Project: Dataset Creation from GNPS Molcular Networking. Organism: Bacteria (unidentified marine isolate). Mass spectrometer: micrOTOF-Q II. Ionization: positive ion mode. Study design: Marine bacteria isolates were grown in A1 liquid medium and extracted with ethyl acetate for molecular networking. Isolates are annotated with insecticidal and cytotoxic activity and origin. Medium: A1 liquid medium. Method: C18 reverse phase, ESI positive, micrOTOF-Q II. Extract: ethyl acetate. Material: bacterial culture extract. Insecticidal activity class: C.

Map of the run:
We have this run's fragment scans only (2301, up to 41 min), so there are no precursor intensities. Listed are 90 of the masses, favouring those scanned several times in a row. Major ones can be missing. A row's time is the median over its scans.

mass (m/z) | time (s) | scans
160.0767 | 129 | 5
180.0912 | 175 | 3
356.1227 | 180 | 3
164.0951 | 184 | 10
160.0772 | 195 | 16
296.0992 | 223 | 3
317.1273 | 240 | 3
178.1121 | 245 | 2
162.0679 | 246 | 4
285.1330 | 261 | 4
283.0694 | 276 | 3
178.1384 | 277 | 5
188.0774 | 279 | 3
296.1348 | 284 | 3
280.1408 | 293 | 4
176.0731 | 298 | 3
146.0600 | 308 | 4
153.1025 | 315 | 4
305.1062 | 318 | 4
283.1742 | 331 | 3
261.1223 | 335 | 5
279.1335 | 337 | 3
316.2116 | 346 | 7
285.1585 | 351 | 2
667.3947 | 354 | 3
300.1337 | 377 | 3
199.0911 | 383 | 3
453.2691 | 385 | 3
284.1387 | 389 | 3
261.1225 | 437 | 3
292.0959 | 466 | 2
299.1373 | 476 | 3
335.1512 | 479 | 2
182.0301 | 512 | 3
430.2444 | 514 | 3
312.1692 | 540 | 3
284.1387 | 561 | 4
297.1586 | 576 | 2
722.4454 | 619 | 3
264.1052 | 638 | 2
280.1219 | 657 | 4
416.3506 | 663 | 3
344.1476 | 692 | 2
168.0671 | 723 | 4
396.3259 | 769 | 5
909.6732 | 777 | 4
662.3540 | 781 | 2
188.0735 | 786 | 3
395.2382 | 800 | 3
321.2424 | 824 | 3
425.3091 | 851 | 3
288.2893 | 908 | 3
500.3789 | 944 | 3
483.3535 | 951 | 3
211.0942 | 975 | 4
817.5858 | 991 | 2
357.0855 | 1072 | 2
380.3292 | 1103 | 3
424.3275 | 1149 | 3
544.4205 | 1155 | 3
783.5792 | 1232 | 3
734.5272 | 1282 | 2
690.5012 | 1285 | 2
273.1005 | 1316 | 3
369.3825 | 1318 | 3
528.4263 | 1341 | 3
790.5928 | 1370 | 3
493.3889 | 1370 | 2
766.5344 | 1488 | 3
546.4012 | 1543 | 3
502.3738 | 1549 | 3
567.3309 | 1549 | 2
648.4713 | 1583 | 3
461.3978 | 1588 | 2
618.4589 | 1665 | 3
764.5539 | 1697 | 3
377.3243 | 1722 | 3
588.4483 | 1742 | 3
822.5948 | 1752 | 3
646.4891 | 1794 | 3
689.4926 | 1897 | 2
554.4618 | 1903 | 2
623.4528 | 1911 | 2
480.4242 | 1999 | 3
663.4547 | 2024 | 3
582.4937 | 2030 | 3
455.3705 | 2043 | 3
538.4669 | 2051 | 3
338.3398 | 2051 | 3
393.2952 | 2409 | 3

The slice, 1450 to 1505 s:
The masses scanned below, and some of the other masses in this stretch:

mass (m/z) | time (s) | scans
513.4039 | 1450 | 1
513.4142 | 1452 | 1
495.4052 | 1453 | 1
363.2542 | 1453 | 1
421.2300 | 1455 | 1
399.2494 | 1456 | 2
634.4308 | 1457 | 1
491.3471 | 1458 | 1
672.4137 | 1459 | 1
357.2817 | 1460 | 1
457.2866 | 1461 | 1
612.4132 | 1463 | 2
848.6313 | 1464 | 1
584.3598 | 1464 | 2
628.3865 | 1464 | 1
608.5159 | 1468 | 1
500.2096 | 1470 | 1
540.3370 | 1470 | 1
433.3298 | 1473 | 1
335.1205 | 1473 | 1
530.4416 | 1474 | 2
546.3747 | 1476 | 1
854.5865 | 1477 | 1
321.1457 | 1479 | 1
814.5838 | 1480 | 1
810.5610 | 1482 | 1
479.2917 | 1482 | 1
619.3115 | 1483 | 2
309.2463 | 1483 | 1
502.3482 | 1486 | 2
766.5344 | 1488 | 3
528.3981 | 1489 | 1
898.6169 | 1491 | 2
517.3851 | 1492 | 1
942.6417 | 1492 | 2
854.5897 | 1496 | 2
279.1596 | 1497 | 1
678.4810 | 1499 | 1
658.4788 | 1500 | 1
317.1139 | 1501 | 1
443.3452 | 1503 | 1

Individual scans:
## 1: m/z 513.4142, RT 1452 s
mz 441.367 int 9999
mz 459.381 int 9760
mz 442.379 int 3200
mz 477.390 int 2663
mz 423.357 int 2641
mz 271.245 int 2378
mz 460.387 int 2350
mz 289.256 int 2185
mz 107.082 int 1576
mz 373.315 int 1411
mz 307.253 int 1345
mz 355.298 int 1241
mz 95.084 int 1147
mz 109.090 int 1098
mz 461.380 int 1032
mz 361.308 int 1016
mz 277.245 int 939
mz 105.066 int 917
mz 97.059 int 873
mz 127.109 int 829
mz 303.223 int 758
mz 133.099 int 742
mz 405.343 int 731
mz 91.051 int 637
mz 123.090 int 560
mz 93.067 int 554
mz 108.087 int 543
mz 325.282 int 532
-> Tentative composition C30H57O6+. Confidence 0.57.
Peak assignments:
95.084 C7H11+
133.099 C10H13+
423.357 C30H47O+
441.367 C30H49O2+
459.381 C30H51O3+
461.380 C26H53O6+
477.390 C30H53O4+

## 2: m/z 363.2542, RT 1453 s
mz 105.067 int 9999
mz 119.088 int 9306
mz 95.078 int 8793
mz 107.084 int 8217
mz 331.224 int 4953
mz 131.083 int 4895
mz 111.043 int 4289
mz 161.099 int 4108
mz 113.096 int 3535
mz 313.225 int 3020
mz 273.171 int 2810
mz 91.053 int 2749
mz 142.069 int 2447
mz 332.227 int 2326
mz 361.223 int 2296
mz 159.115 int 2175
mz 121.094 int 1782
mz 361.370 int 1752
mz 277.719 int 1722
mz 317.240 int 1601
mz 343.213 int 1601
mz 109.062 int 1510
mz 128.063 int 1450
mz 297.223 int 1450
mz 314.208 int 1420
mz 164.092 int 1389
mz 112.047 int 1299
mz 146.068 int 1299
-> Tentative composition C22H35O4+. Some main peaks are unassigned, so the spectrum may be mixed.

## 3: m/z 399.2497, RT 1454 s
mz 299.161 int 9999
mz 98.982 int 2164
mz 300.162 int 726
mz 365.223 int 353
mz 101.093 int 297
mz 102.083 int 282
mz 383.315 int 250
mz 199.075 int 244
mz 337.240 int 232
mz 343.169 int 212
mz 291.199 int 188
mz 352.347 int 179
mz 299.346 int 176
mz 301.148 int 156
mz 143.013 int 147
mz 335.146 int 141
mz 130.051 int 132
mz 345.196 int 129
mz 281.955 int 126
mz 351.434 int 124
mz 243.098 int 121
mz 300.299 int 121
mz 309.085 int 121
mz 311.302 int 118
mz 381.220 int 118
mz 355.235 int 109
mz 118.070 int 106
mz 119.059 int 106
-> Likely Tri(butoxyethyl)phosphate, CCCCOCCOP(=O)(OCCOCCCC)OCCOCCCC or a close isomer (C18H39O7P, [M+H]+). Confidence 0.89. Class: Organic phosphoric acids and derivatives.
Ranked candidates for C18H39O7P [M+H]+:
Tri(butoxyethyl)phosphate, CCCCOCCOP(=O)(OCCOCCCC)OCCOCCCC, p=0.54
tris[1-(2-methylpropoxy)ethyl] phosphate, CC(C)COC(C)OP(=O)(OC(C)OCC(C)C)OC(C)OCC(C)C, p=0.13
not listed, p=0.33
Peak assignments:
299.161 C12H28O6P+

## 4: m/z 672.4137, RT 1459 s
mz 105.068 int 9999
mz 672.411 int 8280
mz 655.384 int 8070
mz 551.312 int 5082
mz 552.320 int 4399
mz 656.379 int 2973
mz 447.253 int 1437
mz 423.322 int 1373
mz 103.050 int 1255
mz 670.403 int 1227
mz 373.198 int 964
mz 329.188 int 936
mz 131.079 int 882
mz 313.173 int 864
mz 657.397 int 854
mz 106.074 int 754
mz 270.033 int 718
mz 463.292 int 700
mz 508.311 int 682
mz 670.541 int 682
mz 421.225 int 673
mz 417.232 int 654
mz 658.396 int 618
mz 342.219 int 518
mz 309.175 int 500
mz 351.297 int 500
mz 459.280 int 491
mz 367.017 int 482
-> Losses from the precursor: NH3 to 655.384.

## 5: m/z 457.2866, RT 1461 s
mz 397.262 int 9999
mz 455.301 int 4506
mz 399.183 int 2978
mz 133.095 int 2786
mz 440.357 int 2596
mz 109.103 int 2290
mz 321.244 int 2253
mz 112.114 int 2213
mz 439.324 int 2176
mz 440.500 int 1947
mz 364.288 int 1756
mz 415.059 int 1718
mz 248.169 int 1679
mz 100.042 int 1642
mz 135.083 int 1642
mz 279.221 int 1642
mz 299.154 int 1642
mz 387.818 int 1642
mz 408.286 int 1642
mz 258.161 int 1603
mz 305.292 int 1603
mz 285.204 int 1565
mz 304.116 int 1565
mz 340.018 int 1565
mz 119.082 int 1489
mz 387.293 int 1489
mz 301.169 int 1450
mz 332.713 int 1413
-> Losses from the precursor: C2H4O2 to 397.262. Small ions: 109.103 C8H13+.

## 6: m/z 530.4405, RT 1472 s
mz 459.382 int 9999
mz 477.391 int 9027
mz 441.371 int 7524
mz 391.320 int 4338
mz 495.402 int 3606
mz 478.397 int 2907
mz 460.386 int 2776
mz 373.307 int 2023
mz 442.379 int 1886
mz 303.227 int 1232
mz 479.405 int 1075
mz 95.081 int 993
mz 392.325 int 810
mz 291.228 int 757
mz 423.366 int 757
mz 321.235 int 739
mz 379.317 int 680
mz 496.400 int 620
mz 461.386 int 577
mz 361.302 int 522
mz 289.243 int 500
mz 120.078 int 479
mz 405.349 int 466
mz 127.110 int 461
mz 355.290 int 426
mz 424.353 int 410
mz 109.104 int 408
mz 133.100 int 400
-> Likely formula C30H56O6 ([M+NH4]+, ion C30H60NO6+). Confidence 0.88.
Peak assignments:
127.110 C8H15O+
291.228 C19H31O2+
441.371 C30H49O2+
459.382 C30H51O3+
477.391 C30H53O4+
495.402 C30H55O5+
496.400 C29H54NO5+

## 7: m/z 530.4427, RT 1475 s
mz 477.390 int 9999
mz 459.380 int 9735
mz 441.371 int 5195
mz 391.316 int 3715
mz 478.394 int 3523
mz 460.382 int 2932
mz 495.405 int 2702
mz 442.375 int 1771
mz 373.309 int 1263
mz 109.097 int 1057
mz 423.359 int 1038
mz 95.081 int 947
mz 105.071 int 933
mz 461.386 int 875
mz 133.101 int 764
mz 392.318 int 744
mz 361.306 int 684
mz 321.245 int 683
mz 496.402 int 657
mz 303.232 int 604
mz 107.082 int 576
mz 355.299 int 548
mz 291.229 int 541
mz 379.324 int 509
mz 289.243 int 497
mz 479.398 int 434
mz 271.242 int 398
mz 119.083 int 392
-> Likely formula C30H56O6 ([M+NH4]+, ion C30H60NO6+). Confidence 0.88.
Peak assignments:
105.071 C8H9+
133.101 C10H13+
291.229 C19H31O2+
441.371 C30H49O2+
459.380 C30H51O3+
477.390 C30H53O4+
495.405 C30H55O5+
496.402 C29H54NO5+

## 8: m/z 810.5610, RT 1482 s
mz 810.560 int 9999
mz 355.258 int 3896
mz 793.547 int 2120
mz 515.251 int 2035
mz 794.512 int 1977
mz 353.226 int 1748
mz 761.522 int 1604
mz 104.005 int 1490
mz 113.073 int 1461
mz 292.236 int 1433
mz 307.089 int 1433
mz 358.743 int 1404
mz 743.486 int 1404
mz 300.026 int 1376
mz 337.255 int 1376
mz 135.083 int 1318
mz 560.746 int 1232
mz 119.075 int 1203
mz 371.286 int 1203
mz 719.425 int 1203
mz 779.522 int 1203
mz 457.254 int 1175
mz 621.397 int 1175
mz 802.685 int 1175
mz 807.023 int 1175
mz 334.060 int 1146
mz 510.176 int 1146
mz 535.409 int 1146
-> Tentative composition C41H80NO14+. A better scan would help confirm this.

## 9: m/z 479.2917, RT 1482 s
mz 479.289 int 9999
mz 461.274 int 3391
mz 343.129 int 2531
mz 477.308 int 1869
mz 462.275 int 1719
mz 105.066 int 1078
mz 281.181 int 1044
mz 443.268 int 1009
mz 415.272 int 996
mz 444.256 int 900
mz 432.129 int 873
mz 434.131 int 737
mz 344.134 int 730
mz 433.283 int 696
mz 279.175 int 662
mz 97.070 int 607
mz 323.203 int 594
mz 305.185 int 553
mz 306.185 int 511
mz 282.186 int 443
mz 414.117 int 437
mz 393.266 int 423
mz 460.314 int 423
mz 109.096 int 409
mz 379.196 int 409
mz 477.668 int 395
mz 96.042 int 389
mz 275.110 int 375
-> Losses from the precursor: H2O + NH3 to 444.256, 2 H2O to 443.268, CH2O2 to 433.283, CH2O2 + H2O to 415.272.

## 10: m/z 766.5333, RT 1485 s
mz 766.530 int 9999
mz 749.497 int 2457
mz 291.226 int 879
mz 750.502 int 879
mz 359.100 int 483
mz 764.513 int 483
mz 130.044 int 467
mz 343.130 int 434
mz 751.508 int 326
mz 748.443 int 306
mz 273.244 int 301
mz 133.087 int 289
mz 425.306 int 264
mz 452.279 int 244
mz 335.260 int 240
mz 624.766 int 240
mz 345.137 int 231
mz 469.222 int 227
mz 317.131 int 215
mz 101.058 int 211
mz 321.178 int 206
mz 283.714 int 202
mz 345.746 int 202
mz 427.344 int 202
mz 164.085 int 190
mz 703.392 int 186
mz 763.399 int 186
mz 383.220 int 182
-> Tentative composition C39H76NO13+. A better scan would help confirm this. Confidence 0.79.
Peak assignments:
101.058 C5H9O2+
133.087 C6H13O3+
317.131 C25H17+
343.130 C23H19O3+
345.137 C12H25O11+
383.220 C24H31O4+
425.306 C21H45O8+
427.344 C25H47O5+
452.279 C21H42NO9+
469.222 C20H37O12+
749.497 C39H73O13+
766.530 C39H76NO13+ precursor

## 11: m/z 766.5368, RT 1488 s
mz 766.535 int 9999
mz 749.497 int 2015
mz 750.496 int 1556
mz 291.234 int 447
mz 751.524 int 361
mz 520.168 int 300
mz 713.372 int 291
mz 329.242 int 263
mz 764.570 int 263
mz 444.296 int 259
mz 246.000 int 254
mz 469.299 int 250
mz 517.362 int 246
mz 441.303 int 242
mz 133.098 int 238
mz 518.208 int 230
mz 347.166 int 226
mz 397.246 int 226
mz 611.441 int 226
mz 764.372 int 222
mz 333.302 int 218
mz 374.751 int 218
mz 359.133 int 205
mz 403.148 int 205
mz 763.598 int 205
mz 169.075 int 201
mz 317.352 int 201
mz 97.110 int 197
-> Tentative composition C39H76NO13+. A better scan would help confirm this. Confidence 0.76.
Peak assignments:
359.133 C16H23O9+
441.303 C21H45O9+
444.296 C23H42NO7+
469.299 C22H45O10+
611.441 C31H63O11+
749.497 C39H73O13+
750.496 C38H72NO13+
766.535 C39H76NO13+ precursor

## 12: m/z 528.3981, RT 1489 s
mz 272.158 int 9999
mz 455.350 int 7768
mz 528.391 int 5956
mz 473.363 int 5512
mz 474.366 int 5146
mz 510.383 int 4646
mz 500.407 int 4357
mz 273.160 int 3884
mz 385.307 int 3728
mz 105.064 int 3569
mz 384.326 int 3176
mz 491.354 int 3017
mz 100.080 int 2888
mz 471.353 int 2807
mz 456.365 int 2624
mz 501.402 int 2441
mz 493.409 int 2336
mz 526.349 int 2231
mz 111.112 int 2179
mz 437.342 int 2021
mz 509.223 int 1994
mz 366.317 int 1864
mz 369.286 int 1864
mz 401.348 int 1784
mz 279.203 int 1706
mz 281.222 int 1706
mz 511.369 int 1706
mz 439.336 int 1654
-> Losses from the precursor: NH3 to 511.369, H2O to 510.383, 3 H2O to 474.366. Small ions: 105.064 C3H9N2O2+. Tentative formulas, best first: C28H54N3O6+ 0.24.

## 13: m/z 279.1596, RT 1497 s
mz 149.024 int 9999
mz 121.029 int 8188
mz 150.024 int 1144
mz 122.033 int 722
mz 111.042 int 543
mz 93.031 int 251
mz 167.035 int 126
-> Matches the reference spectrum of Dibutyl phthalate. Formula C16H22O4, ion [M+H]+, structure CCCCOC(=O)c1ccccc1C(=O)OCCCC. The isomer Diisobutyl phthalate (CC(C)COC(=O)c1ccccc1C(=O)OCC(C)C) fits about as well. Compound class: Benzenoids > Benzene and substituted derivatives.
Peak assignments:
111.042 C6H7O2+
121.029 C7H5O2+
149.024 C8H5O3+

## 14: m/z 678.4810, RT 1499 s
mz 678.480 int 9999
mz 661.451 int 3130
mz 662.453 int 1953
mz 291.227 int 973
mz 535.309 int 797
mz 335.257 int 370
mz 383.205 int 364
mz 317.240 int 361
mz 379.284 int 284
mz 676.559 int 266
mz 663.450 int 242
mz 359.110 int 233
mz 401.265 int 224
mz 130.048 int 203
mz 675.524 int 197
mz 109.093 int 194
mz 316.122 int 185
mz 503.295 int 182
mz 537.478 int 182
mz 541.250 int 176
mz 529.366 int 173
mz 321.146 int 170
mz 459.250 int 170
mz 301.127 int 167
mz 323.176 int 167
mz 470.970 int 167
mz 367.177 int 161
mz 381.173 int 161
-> Likely formula C35H64O11 ([M+NH4]+, ion C35H68NO11+). A better scan would help confirm this. Confidence 0.87.
Ranked candidates for C35H64O11 [M+NH4]+:
CCCCCCCCCc1ccc(OCCOCCOCCOCCOCCOCCOCCOCCOCCOCCO)cc1, p=0.40
CC(C)CCCCCCc1ccc(OCCOCCOCCOCCOCCOCCOCCOCCOCCOCCO)cc1, p=0.04
CCCCCCCCCc1ccccc1OCCOCCOCCOCCOCCOCCOCCOCCOCCOCCO, p=0.03
CC(C)C(C)CC(C)(C)c1ccc(OCCOCCOCCOCCOCCOCCOCCOCCOCCOCCO)cc1, p=0.03
CCCCCCC(C)(C)c1ccc(OCCOCCOCCOCCOCCOCCOCCOCCOCCOCCO)cc1, p=0.03
not listed, p=0.47
Peak assignments:
291.227 C19H31O2+
301.127 C14H21O7+
316.122 C10H22NO10+
321.146 C21H21O3+
323.176 C25H23+
335.257 C21H35O3+
381.173 C16H29O10+
529.366 C29H53O8+
535.309 C26H47O11+
661.451 C35H65O11+
678.480 C35H68NO11+ precursor

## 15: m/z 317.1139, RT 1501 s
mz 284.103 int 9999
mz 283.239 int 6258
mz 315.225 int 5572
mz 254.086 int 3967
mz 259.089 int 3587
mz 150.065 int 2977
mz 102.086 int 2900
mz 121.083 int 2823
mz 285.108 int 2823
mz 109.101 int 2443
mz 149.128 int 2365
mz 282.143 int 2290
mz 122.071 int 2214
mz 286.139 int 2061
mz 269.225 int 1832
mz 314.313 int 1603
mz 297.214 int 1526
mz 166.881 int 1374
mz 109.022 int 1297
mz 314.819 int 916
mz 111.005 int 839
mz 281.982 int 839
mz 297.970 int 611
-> Appears at about the same time as scan 13, and together they fit one molecule, C16H22O4, as [M+H]+ there and [M+K]+ here. So this ion is probably C16H22KO4+.

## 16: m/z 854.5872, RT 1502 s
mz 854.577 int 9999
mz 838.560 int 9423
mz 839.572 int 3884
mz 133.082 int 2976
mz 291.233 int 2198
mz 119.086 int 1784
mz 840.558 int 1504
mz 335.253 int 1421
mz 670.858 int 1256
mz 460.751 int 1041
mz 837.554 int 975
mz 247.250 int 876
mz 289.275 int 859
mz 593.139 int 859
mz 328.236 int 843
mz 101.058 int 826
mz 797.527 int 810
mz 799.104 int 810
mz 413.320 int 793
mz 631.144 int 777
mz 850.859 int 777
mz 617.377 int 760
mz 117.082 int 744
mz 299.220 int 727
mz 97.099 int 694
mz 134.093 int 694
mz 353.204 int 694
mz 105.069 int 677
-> Losses from the precursor: NH3 to 837.554. Small ions: 97.099 C7H13+.

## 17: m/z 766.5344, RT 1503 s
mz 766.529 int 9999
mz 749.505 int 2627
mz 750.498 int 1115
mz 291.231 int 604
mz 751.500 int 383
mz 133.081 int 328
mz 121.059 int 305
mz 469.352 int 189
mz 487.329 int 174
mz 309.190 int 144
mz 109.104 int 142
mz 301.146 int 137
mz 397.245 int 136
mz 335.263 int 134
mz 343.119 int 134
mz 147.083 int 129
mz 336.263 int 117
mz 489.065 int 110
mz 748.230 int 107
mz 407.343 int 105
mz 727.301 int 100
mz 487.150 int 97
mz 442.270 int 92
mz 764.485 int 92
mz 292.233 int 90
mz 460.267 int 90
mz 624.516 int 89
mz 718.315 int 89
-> Tentative composition C39H76NO13+. Confidence 0.82.
Peak assignments:
291.231 C19H31O2+
301.146 C11H25O9+
309.190 C14H29O7+
469.352 C27H49O6+
487.329 C26H47O8+
749.505 C39H73O13+
750.498 C38H72NO13+
766.529 C39H76NO13+ precursor

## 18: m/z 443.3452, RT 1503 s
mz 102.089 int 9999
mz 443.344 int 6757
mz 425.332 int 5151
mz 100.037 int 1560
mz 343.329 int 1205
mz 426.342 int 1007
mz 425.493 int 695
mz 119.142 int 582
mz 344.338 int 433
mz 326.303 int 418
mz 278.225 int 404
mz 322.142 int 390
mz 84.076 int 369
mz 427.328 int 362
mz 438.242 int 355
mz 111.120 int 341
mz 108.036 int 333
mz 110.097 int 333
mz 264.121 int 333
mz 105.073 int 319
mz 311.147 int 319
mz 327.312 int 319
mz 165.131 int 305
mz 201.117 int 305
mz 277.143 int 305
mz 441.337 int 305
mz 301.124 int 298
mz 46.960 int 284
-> Losses from the precursor: H2O to 425.332. Tentative formulas, best first: C24H47N2O5+ 0.38.

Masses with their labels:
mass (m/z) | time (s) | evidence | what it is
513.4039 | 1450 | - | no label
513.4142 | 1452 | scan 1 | tentatively C30H57O6+
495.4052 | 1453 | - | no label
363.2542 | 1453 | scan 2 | tentatively C22H35O4+ (the spectrum may be mixed)
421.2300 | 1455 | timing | probably [M+Na]+ of the molecule that gives 399.2494 (likely Tri(butoxyethyl)phosphate or an isomer), usually a lab contaminant
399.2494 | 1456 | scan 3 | likely Tri(butoxyethyl)phosphate or an isomer, C18H39O7P [M+H]+, usually a lab contaminant
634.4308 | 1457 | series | likely an ethoxylated polymer, one of a series with steps of C2H4O
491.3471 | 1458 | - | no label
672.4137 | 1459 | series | likely an ethoxylated polymer, one of a series with steps of C2H4O
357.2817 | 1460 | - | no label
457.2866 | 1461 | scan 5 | no label
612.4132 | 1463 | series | likely an ethoxylated polymer, one of a series with steps of C2H4O
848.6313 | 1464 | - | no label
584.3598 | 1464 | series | likely an ethoxylated polymer, one of a series with steps of C2H4O
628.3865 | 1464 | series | likely an ethoxylated polymer, one of a series with steps of C2H4O
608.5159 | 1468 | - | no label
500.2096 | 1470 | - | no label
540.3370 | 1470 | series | likely an ethoxylated polymer, one of a series with steps of C2H4O
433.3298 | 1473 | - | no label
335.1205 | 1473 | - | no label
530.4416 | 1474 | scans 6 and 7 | probably C30H56O6 [M+NH4]+
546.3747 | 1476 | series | likely an ethoxylated polymer, one of a series with steps of C2H4O
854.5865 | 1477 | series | likely an ethoxylated polymer, one of a series with steps of C2H4O
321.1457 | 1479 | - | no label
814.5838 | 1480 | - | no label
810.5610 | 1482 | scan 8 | tentatively C41H80NO14+, in a PEG-type series, so probably a contaminant
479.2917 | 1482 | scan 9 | no label
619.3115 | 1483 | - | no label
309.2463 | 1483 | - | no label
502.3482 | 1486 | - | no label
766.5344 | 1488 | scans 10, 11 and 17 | tentatively C39H76NO13+, in a PEG-type series, so probably a contaminant
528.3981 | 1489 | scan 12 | no label
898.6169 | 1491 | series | likely an ethoxylated polymer, one of a series with steps of C2H4O
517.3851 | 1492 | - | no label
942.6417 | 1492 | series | likely an ethoxylated polymer, one of a series with steps of C2H4O
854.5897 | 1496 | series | likely an ethoxylated polymer, one of a series with steps of C2H4O
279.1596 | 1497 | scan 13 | putatively Dibutyl phthalate or an isomer, C16H22O4 [M+H]+, usually a lab contaminant
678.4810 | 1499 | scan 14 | probably C35H64O11 [M+NH4]+, in a PEG-type series, so probably a contaminant
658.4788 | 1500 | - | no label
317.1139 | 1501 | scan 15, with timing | probably [M+K]+ of the molecule that gives 279.1596 (putatively Dibutyl phthalate or an isomer), usually a lab contaminant
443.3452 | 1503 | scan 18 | no label

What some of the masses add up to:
- At 1456 s, 2 masses probably come from one molecule, likely Tri(butoxyethyl)phosphate or an isomer (C18H39O7P), usually a lab contaminant: 399.2494 [M+H]+ and 421.2300 [M+Na]+.
- At 1497 s, 2 masses probably come from one molecule, putatively Dibutyl phthalate or an isomer (C16H22O4), usually a lab contaminant: 279.1596 [M+H]+ and 317.1139 [M+K]+.